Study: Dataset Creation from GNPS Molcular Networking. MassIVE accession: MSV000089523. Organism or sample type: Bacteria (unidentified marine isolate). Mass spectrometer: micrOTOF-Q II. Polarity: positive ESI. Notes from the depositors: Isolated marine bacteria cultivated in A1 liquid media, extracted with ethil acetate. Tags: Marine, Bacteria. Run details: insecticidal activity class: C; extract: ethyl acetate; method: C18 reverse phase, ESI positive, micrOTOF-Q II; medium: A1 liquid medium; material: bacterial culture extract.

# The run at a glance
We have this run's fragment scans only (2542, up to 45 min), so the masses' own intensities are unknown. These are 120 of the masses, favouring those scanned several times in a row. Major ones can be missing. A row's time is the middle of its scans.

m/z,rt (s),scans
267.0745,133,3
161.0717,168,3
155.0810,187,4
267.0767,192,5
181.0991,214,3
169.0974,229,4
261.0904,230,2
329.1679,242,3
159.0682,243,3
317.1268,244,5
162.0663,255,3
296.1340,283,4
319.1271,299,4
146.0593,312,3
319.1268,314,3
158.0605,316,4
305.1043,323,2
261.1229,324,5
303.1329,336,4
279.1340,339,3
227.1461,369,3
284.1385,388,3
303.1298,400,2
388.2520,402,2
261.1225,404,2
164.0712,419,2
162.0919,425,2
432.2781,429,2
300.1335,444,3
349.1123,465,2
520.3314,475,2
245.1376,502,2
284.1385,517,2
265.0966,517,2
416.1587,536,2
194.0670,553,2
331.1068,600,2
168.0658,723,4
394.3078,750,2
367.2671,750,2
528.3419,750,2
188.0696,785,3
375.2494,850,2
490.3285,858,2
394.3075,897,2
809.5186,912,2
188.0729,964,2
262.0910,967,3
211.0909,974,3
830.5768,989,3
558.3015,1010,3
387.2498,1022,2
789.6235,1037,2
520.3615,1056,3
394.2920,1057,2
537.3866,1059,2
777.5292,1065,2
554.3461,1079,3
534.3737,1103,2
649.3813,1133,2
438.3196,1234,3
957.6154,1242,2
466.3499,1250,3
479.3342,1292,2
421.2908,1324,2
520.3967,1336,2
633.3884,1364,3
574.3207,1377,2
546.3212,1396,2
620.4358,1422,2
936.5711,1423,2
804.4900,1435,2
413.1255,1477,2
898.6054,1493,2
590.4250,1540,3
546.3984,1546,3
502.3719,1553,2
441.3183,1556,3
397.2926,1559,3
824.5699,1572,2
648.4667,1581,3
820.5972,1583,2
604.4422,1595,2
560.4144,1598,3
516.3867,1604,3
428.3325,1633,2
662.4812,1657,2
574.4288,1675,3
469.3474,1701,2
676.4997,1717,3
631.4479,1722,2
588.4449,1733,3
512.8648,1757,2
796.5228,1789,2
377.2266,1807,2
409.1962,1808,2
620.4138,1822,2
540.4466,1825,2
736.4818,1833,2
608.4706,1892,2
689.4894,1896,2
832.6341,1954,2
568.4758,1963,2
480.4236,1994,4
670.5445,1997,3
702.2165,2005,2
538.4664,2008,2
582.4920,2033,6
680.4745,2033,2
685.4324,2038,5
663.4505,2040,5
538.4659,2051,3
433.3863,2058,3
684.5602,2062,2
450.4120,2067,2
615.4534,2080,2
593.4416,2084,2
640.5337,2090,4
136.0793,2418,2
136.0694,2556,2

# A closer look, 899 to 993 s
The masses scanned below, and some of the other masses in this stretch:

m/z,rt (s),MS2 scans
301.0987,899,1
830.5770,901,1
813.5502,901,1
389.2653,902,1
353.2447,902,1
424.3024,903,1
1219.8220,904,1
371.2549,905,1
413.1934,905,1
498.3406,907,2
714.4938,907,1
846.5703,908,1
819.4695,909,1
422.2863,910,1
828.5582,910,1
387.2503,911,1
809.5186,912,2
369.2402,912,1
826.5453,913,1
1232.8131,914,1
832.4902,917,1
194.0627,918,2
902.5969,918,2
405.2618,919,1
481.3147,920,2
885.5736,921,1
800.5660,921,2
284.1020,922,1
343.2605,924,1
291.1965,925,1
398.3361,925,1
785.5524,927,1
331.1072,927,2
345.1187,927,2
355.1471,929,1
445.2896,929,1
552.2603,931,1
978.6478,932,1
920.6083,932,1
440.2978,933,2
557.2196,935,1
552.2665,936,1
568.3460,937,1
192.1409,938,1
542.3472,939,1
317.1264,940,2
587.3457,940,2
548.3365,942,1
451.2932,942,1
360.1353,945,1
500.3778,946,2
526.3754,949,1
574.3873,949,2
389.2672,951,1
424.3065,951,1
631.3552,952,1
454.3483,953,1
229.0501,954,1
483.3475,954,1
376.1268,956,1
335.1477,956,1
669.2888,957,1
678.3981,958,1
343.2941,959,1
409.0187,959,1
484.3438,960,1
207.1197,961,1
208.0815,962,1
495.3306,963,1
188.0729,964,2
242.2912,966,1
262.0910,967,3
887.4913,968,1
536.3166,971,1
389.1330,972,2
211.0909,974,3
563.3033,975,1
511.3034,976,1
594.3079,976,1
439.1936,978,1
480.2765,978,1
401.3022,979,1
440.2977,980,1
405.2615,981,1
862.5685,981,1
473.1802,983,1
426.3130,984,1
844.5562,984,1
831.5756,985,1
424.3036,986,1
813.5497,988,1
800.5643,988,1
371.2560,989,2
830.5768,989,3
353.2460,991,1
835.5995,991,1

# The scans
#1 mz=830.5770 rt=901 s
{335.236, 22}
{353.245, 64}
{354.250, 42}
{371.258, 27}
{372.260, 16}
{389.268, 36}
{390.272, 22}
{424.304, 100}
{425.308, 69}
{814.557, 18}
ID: [2M+NH4]+ of C24H38O5; a weak lead is 3-alpha-7-beta-12-keto, CC(CCC(=O)O)C1CCC2C3C(O)CC4CC(O)CCC4(C)C3CC(=O)C12C or something close to it. Another ion of the same compound would help confirm this. Confidence 0.60.
Fragment ions: 424.304: C24H42NO5+ | 389.268: C24H37O4+ | 371.258: C24H35O3+ | 354.250: C16H36NO7+ | 353.245: C24H33O2+ | 335.236: C24H31O+

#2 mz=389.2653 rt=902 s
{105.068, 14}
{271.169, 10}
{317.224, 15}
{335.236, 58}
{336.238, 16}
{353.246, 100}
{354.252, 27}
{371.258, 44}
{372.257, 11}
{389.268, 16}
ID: Likely formula C24H36O4 ([M+H]+, ion C24H37O4+). Confidence 0.79. Class: Steroids and steroid derivatives.
Fragment ions: 389.268: precursor | 371.258: C24H35O3+ (loss of H2O) | 353.246: C24H33O2+ (loss of 2 H2O) | 335.236: C24H31O+ (loss of 3 H2O) | 317.224: C24H29+ | 271.169: C18H23O2+ | 105.068: C8H9+

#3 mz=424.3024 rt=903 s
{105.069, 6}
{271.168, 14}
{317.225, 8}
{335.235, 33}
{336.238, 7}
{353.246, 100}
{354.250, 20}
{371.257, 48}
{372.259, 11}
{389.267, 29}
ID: [M+NH4]+ of C24H38O5; probably 7-Ketodeoxycholic acid, CC(CCC(=O)O)C1CCC2C3C(=O)CC4CC(O)CCC4(C)C3CC(O)C12C or a near isomer. Confidence 0.85. Class: Steroids and steroid derivatives.
Fragment ions: 389.267: C24H37O4+ (loss of H2O + NH3) | 371.257: C24H35O3+ (loss of 2 H2O + NH3) | 353.246: C24H33O2+ | 335.235: C24H31O+ | 105.069: C8H9+
Possible structures for C24H38O5 [M+NH4]+ (probability): 0.47 7-Ketodeoxycholic acid, CC(CCC(=O)O)C1CCC2C3C(=O)CC4CC(O)CCC4(C)C3CC(O)C12C | 0.53 something else

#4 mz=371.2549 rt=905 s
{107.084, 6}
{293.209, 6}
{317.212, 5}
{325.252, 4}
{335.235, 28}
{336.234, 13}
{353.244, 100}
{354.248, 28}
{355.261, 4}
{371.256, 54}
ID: The ion is C24H35O3+. This scan alone may not settle the call. Confidence 0.96.
Fragment ions: 371.256: precursor | 353.244: C24H33O2+ (loss of H2O) | 335.235: C24H31O+ (loss of 2 H2O) | 325.252: C23H33O+ (loss of CH2O2) | 317.212: C20H29O3+ (loss of C4H6) | 293.209: C18H29O3+ (loss of C6H6) | 107.084: C8H11+
Possible structures (probability): 0.25 3-oxochola-4,6-dien-24-oate, CC(CCC(=O)O)C1CCC2C3C=CC4=CC(=O)CCC4(C)C3CCC12C as [M+H]+ | 0.04 3,12-Diketocholanic acid, CC(CCC(=O)O)C1CCC2C3CCC4CC(=O)CCC4(C)C3CC(=O)C12C as [M+H-H2O]+ | 0.71 something else

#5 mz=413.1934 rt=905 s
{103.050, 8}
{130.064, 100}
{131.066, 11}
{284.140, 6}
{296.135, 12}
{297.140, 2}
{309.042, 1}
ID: Unknown.

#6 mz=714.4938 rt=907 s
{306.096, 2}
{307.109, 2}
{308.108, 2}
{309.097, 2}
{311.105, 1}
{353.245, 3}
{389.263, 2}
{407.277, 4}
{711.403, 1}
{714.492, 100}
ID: Ranked ion formulas (unconfirmed): C42H68NO8+, score 0.13.

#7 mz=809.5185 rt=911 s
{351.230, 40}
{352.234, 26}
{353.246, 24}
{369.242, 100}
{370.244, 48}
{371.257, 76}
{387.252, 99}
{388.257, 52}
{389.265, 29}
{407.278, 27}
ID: The ion is C48H73O10+. Confidence 0.96. Class: Steroids and steroid derivatives.
Fragment ions: 407.278: C24H39O5+ | 389.265: C24H37O4+ | 387.252: C24H35O4+ | 371.257: C24H35O3+ | 369.242: C24H33O3+ | 353.246: C24H33O2+ | 351.230: C24H31O2+

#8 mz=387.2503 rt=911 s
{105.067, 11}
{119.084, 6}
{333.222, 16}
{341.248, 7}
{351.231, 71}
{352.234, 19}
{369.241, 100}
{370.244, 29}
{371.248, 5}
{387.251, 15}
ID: The ion is C24H35O4+. Confidence 0.99. Class: Steroids and steroid derivatives. May be an in-source fragment.
Fragment ions: 387.251: precursor | 369.241: C24H33O3+ (loss of H2O) | 351.231: C24H31O2+ (loss of 2 H2O) | 341.248: C23H33O2+ (loss of CH2O2) | 333.222: C24H29O+ (loss of 3 H2O) | 119.084: C9H11+

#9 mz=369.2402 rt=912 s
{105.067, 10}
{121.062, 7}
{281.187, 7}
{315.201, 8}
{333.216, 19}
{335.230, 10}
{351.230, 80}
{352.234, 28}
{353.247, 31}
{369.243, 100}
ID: Precursor loses H2O to 351.230, 2 H2O to 333.216. Ranked ion formulas (unconfirmed): C22H34NaO3+, score 0.15.

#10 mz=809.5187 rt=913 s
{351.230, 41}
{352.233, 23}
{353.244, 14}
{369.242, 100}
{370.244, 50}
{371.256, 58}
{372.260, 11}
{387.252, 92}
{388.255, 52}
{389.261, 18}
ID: The ion is C48H73O10+. Confidence 0.96. Class: Steroids and steroid derivatives.
Fragment ions: 387.252: C24H35O4+ | 371.256: C24H35O3+ | 369.242: C24H33O3+ | 353.244: C24H33O2+ | 351.230: C24H31O2+

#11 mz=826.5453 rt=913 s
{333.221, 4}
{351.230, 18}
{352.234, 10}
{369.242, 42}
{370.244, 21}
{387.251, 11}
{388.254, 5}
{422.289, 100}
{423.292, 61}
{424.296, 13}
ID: Likely formula C24H36O5 ([2M+NH4]+, ion C48H76NO10+). Confidence 0.91. Class: Steroids and steroid derivatives. Another ion of the same compound would help confirm this.
Fragment ions: 422.289: C24H40NO5+ | 387.251: C24H35O4+ | 369.242: C24H33O3+ | 352.234: C16H34NO7+ | 351.230: C24H31O2+ | 333.221: C24H29O+

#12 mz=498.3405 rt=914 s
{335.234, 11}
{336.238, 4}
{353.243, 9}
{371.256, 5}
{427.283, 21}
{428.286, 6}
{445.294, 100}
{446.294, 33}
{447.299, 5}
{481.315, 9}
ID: Likely formula C27H44O7 ([M+NH4]+, ion C27H48NO7+). Confidence 0.90. Class: Steroids and steroid derivatives.
Fragment ions: 481.315: C27H45O7+ (loss of NH3) | 445.294: C27H41O5+ (loss of 2 H2O + NH3) | 427.283: C27H39O4+ | 371.256: C24H35O3+ | 353.243: C24H33O2+ | 335.234: C24H31O+
Possible structures for C27H44O7 [M+NH4]+ (probability): 0.20 CC(CCC(=O)OCC(O)CO)C1CCC2C3C(=O)CC4CC(O)CCC4(C)C3CC(O)C12C (in silico) | 0.80 something else

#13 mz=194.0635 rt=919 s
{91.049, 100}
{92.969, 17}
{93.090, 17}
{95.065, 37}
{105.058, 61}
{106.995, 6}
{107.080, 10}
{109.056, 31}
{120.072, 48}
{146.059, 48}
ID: Precursor loses CH4S to 146.059.

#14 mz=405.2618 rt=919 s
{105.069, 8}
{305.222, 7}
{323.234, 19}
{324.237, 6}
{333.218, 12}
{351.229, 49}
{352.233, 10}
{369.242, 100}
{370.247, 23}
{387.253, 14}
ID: C24H36O5, seen as [M+H]+. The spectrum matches 3a-7,12-diketo-cholanic-acid, CC(CCC(=O)O)C1CCC2C3C(=O)CC4CC(O)CCC4(C)C3CC(=O)C12C (MSI level 2). The spectrum does not separate it from CC(CCC(=O)O)C1CCC2C3C(=O)C(=O)C4CC(O)CCC4(C)C3CCC12C. Class: Lipids and lipid-like molecules > Steroids and steroid derivatives.
Fragment ions: 387.253: C24H35O4+ (loss of H2O) | 369.242: C24H33O3+ (loss of 2 H2O) | 351.229: C24H31O2+ (loss of 3 H2O) | 333.218: C24H29O+ | 323.234: C23H31O+ | 305.222: C23H29+

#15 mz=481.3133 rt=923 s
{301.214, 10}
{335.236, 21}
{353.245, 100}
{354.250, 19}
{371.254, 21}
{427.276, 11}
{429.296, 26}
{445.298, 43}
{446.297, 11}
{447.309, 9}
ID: Likely formula C27H44O7 ([M+H]+, ion C27H45O7+). Confidence 0.91. Class: Steroids and steroid derivatives.
Fragment ions: 445.298: C27H41O5+ (loss of 2 H2O) | 371.254: C24H35O3+ | 353.245: C24H33O2+ | 335.236: C24H31O+ | 301.214: C20H29O2+

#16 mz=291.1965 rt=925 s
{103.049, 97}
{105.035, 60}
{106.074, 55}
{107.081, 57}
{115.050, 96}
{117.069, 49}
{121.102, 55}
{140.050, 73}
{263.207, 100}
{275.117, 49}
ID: Low-mass fragments fit 121.102 C9H13+.

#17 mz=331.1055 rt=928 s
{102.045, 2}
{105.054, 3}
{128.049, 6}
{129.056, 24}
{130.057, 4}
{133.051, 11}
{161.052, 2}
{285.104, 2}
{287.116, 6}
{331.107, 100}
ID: Likely formula C20H14N2O3 ([M+H]+, ion C20H15N2O3+).

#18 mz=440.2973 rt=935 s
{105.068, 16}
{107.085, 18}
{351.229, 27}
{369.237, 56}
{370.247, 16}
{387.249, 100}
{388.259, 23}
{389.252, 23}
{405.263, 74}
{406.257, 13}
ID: Best ion formula, uncertain: C24H42NO6+. This spectrum alone may not be enough to confirm it. Confidence 0.54.
Fragment ions: 406.257: C23H36NO5+ | 405.263: C24H37O5+ (loss of H2O + NH3) | 387.249: C24H35O4+ (loss of 2 H2O + NH3) | 369.237: C24H33O3+ | 351.229: C24H31O2+ | 107.085: C8H11+ | 105.068: C8H9+

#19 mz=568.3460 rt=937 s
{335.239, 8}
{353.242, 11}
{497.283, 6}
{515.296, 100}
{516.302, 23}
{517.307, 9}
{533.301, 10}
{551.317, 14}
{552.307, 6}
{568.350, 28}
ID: Precursor loses NH3 to 551.317. Ranked ion formulas (unconfirmed): C25H50N3O11+, score 0.14; C28H51NNaO9+, score 0.09.

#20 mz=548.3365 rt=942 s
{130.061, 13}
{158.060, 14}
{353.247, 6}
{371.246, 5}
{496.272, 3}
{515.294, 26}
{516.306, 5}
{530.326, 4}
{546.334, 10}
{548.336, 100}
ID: Precursor loses H2O to 530.326, CH4O to 516.306.

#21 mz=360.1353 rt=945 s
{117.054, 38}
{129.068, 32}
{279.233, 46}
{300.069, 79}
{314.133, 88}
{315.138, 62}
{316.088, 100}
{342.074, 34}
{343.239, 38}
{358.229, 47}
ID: Low-mass fragments fit 117.054 C5H9O3+. Ranked ion formulas (unconfirmed): C18H22N3O3S+, score 0.16.

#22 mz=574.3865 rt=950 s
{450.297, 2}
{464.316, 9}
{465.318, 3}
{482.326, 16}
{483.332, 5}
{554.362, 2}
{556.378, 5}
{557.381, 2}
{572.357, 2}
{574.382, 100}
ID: Ranked ion formulas (unconfirmed): C30H57NO7P+, score 0.52; C37H52NO4+, score 0.32; C32H52N3O6+, score 0.16. The first would be C30H56NO7P as [M+H]+. If C30H57NO7P+: assigned product ions: 556.378 C30H55NO6P+, 482.326 C23H49NO7P+, 464.316 C23H47NO6P+, 450.297 C22H45NO6P+.

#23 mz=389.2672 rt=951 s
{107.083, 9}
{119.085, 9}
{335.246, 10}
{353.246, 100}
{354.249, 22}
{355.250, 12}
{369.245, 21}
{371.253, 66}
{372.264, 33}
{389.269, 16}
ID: Likely formula C24H36O4 ([M+H]+, ion C24H37O4+). Confidence 0.87. Class: Steroids and steroid derivatives.
Fragment ions: 389.269: precursor | 371.253: C24H35O3+ (loss of H2O) | 353.246: C24H33O2+ (loss of 2 H2O) | 119.085: C9H11+ | 107.083: C8H11+
Possible structures for C24H36O4 [M+H]+ (probability): 0.10 3,12-Diketocholanic acid, CC(CCC(=O)O)C1CCC2C3CCC4CC(=O)CCC4(C)C3CC(=O)C12C | 0.90 something else

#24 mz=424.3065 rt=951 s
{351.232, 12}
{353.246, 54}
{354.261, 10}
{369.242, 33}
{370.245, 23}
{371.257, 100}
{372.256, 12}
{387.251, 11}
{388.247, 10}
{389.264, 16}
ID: Likely formula C24H38O5 ([M+NH4]+, ion C24H42NO5+). Confidence 0.76. Class: Steroids and steroid derivatives.
Fragment ions: 389.264: C24H37O4+ (loss of H2O + NH3) | 372.256: C23H34NO3+ | 371.257: C24H35O3+ (loss of 2 H2O + NH3) | 354.261: C20H36NO4+ (loss of C4H6O) | 353.246: C24H33O2+
Possible structures for C24H38O5 [M+NH4]+ (probability): 0.21 7-Ketodeoxycholic acid, CC(CCC(=O)O)C1CCC2C3C(=O)CC4CC(O)CCC4(C)C3CC(O)C12C | 0.14 3-alpha-7-beta-12-keto, CC(CCC(=O)O)C1CCC2C3C(O)CC4CC(O)CCC4(C)C3CC(=O)C12C | 0.06 3beta,7alpha,12alpha-Trihydroxychol-5-en-24-oic Acid, CC(CCC(=O)O)C1CCC2C3C(O)C=C4CC(O)CCC4(C)C3CC(O)C12C | 0.05 3-Dehydrocholic acid, CC(CCC(=O)O)C1CCC2C3C(O)CC4CC(=O)CCC4(C)C3CC(O)C12C | 0.54 something else

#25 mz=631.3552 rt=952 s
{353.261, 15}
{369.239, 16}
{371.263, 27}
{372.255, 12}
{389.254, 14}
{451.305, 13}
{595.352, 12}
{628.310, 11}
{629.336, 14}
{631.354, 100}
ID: No annotation.

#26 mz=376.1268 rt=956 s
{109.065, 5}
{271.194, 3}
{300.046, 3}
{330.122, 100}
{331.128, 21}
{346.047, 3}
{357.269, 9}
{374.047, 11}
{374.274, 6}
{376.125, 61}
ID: Best ion formula, uncertain: C19H17F3N3O2+. Confidence 0.58.
Fragment ions: 376.125: precursor | 330.122: C18H15F3N3+ (loss of CH2O2)
Possible structures for C19H16F3N3O2 [M+H]+ (probability): 0.38 Cc1ccc(-c2cc(C(F)(F)F)c3c(C4CC4)nn(CC(=O)O)c3n2)cc1 | 0.62 something else

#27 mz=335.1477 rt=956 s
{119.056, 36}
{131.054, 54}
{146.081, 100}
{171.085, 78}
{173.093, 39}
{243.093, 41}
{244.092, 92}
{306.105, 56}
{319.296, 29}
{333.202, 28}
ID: Precursor loses C6H10O5 to 173.093.

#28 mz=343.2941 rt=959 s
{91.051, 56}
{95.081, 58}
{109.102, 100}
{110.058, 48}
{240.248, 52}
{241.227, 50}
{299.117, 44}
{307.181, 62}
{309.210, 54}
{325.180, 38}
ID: Best ion formula, uncertain: C19H39N2O3+. This scan alone may not settle the call. Some main peaks are unassigned, so the spectrum may be mixed.

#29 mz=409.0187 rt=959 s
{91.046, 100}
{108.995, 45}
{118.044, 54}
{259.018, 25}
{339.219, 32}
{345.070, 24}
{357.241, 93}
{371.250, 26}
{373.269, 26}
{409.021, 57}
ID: Not annotated.

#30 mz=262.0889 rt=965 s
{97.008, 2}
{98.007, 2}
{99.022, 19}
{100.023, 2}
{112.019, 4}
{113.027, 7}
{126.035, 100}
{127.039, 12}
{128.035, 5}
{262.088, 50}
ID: Ranked ion formulas (unconfirmed): C14H13FNO3+, score 0.15.

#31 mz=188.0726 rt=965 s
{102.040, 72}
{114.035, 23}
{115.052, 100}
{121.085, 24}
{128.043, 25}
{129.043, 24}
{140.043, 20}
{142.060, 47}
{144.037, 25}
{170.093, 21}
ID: Best ion formula, uncertain: C11H10NO2+. Some main peaks are unassigned, so the spectrum may be mixed.

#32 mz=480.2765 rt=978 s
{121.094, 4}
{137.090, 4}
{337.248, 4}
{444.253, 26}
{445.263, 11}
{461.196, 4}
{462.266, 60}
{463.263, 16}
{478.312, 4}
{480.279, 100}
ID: Precursor loses H2O to 462.266, 2 H2O to 444.253.

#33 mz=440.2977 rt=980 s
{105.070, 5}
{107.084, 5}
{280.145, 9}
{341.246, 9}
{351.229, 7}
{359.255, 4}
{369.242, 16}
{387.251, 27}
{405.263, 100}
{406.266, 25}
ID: Best ion formula, uncertain: C24H42NO6+. This spectrum alone may not be enough to confirm it. Confidence 0.64.
Fragment ions: 405.263: C24H37O5+ (loss of H2O + NH3) | 387.251: C24H35O4+ (loss of 2 H2O + NH3) | 369.242: C24H33O3+ | 359.255: C23H35O3+ | 351.229: C24H31O2+ | 341.246: C23H33O2+ | 107.084: C8H11+ | 105.070: C8H9+

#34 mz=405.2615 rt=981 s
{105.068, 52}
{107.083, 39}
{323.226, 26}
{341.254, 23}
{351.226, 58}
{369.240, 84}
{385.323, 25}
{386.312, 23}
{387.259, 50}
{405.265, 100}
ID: Best ion formula, uncertain: C24H37O5+.

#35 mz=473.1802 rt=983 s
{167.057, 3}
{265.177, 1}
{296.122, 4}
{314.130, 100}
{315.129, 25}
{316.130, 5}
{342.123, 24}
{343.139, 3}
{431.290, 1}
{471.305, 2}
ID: Likely formula C26H24N4O5 ([M+H]+, ion C26H25N4O5+). Confidence 0.95. Class: Carboxylic acids and derivatives.
Fragment ions: 342.123: C21H16N3O2+ | 315.129: C17H19N2O4+ | 314.130: C20H16N3O+

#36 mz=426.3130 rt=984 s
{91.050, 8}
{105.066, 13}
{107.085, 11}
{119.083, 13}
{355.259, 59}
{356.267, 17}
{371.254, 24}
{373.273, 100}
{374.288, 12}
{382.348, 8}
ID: Best ion formula, uncertain: C24H42NO5+. The selected precursor is its M+2 isotope peak.

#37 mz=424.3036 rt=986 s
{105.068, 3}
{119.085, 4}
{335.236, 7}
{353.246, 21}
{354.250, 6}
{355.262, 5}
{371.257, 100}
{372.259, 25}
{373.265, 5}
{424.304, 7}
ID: The ion is C24H42NO5+. Confidence 1.00. Class: Steroids and steroid derivatives.
Fragment ions: 424.304: precursor | 371.257: C24H35O3+ (loss of 2 H2O + NH3) | 353.246: C24H33O2+ | 335.236: C24H31O+ | 119.085: C9H11+

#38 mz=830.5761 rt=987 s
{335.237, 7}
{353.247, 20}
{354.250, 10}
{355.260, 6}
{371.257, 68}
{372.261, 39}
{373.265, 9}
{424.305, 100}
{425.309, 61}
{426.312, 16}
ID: [2M+NH4]+ of C24H38O5; probably 3-Dehydrocholic acid, CC(CCC(=O)O)C1CCC2C3C(O)CC4CC(=O)CCC4(C)C3CC(O)C12C or a near isomer. Confidence 0.81. Class: Steroids and steroid derivatives. Another ion of the same compound would help confirm this.
Fragment ions: 425.309: C21H45O8+ | 424.305: C24H42NO5+ | 371.257: C24H35O3+ | 355.260: C24H35O2+ | 354.250: C16H36NO7+ | 353.247: C24H33O2+ | 335.237: C24H31O+

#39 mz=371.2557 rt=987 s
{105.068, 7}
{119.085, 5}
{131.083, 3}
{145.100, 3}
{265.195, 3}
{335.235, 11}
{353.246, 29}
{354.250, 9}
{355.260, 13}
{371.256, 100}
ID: The ion is C24H35O3+. Confidence 0.99. Class: Steroids and steroid derivatives. May be an in-source fragment.
Fragment ions: 371.256: precursor | 353.246: C24H33O2+ (loss of H2O) | 335.235: C24H31O+ (loss of 2 H2O) | 265.195: C20H25+ | 145.100: C11H13+ | 131.083: C10H11+ | 119.085: C9H11+ | 105.068: C8H9+

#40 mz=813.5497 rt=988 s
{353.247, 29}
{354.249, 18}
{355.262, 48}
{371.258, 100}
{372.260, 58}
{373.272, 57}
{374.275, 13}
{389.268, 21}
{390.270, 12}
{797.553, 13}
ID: Comes out with scan 38, and the two masses fit one molecule, C24H38O5, as [2M+NH4]+ there and [2M+H]+ here. So this ion is probably C48H77O10+.
Fragment ions: 389.268: C24H37O4+ | 373.272: C24H37O3+ | 371.258: C24H35O3+ | 355.262: C24H35O2+ | 353.247: C24H33O2+
Possible structures for C24H38O5 [2M+H]+ (probability): 0.18 CC(CCC(=O)O)C1CCC2C3C(O)C(=O)C4CC(O)CCC4(C)C3CCC12C | 0.82 something else

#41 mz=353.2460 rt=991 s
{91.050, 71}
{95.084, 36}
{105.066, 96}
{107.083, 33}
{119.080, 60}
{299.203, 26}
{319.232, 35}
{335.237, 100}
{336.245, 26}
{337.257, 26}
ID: Unknown.

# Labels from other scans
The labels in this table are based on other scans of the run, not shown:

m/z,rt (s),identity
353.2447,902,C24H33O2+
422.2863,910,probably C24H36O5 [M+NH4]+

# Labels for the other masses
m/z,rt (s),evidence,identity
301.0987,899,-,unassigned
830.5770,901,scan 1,"tentatively 3-alpha-7-beta-12-keto or an isomer, C24H38O5 [2M+NH4]+"
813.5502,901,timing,probably [2M+H]+ of the molecule that gives 830.5770 (tentatively 3-alpha-7-beta-12-keto or an isomer)
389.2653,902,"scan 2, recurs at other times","probably C24H36O4 [M+H]+ (perhaps background, or a peak's tail)"
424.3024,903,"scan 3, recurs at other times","likely 7-Ketodeoxycholic acid or an isomer, C24H38O5 [M+NH4]+ (perhaps background, or a peak's tail)"
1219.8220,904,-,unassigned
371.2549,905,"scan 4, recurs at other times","probably C24H35O3+ (perhaps background, or a peak's tail)"
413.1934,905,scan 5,unassigned
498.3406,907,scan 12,probably C27H44O7 [M+NH4]+
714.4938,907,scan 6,unassigned
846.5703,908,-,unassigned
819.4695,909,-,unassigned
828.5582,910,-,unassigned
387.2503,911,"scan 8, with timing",probably [M+H-H2O]+ of the molecule that gives 422.2863 (C24H36O5)
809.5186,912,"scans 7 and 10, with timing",probably [2M+H]+ of the molecule that gives 422.2863 (C24H36O5)
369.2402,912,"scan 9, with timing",probably [M+H-2H2O]+ of the molecule that gives 422.2863 (C24H36O5)
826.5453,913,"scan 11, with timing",probably [2M+NH4]+ of the molecule that gives 422.2863 (C24H36O5)
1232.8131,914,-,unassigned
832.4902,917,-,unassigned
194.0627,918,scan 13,unassigned
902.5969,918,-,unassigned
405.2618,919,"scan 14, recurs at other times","putatively 3a-7,12-diketo-cholanic-acid or an isomer, C24H36O5 [M+H]+ (perhaps background, or a peak's tail)"
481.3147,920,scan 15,probably C27H44O7 [M+H]+
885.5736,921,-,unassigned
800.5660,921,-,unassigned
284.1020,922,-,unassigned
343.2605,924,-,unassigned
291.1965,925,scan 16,unassigned
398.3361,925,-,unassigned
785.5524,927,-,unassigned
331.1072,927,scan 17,probably C20H14N2O3 [M+H]+
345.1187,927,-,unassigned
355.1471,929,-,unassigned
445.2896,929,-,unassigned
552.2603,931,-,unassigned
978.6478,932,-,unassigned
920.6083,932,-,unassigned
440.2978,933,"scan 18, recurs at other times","tentatively C24H42NO6+ (perhaps background, or a peak's tail)"
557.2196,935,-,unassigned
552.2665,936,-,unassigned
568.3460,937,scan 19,unassigned
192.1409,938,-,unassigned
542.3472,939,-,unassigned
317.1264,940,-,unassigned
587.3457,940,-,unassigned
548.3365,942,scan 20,unassigned
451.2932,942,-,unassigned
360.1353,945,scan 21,unassigned
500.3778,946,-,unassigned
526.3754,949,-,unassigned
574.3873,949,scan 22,unassigned
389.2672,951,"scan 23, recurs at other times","probably C24H36O4 [M+H]+ (perhaps background, or a peak's tail)"
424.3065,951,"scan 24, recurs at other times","probably C24H38O5 [M+NH4]+ (perhaps background, or a peak's tail)"
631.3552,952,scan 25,unassigned
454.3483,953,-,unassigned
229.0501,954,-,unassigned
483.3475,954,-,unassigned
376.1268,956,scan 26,tentatively C19H17F3N3O2+
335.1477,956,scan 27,unassigned
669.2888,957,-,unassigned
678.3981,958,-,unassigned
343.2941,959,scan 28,tentatively C19H39N2O3+ (the spectrum may be mixed)
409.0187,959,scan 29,unassigned
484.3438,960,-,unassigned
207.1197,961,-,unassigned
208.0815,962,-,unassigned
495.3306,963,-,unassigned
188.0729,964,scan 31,tentatively C11H10NO2+ (the spectrum may be mixed)
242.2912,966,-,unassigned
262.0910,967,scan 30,unassigned
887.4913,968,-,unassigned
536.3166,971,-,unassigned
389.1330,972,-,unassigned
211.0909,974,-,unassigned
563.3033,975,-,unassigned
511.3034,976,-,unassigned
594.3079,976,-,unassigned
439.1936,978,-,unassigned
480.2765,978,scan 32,unassigned
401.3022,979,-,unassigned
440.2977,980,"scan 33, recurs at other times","tentatively C24H42NO6+ (perhaps background, or a peak's tail)"
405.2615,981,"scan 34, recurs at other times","tentatively C24H37O5+ (perhaps background, or a peak's tail)"
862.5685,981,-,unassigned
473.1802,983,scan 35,probably C26H24N4O5 [M+H]+
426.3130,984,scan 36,perhaps an isotope peak of C24H42NO5+
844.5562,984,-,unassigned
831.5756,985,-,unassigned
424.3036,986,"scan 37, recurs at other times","C24H42NO5+ (perhaps background, or a peak's tail)"
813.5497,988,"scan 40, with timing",probably [2M+H]+ of the molecule that gives 830.5768 (likely 3-Dehydrocholic acid or an isomer)
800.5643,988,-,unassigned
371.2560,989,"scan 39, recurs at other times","C24H35O3+ (perhaps background, or a peak's tail)"
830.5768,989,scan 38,"likely 3-Dehydrocholic acid or an isomer, C24H38O5 [2M+NH4]+"
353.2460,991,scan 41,unassigned
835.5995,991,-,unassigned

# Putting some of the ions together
- At 901 s, 2 masses probably come from one molecule, tentatively 3-alpha-7-beta-12-keto or an isomer (C24H38O5): 830.5770 [2M+NH4]+ and 813.5502 [2M+H]+.
- At 910 s, 5 masses probably come from one molecule, C24H36O5: 422.2863 [M+NH4]+, 387.2503 [M+H-H2O]+, 369.2402 [M+H-2H2O]+, 809.5186 [2M+H]+ and 826.5453 [2M+NH4]+.
- At 989 s, 2 masses probably come from one molecule, likely 3-Dehydrocholic acid or an isomer (C24H38O5): 830.5768 [2M+NH4]+ and 813.5497 [2M+H]+.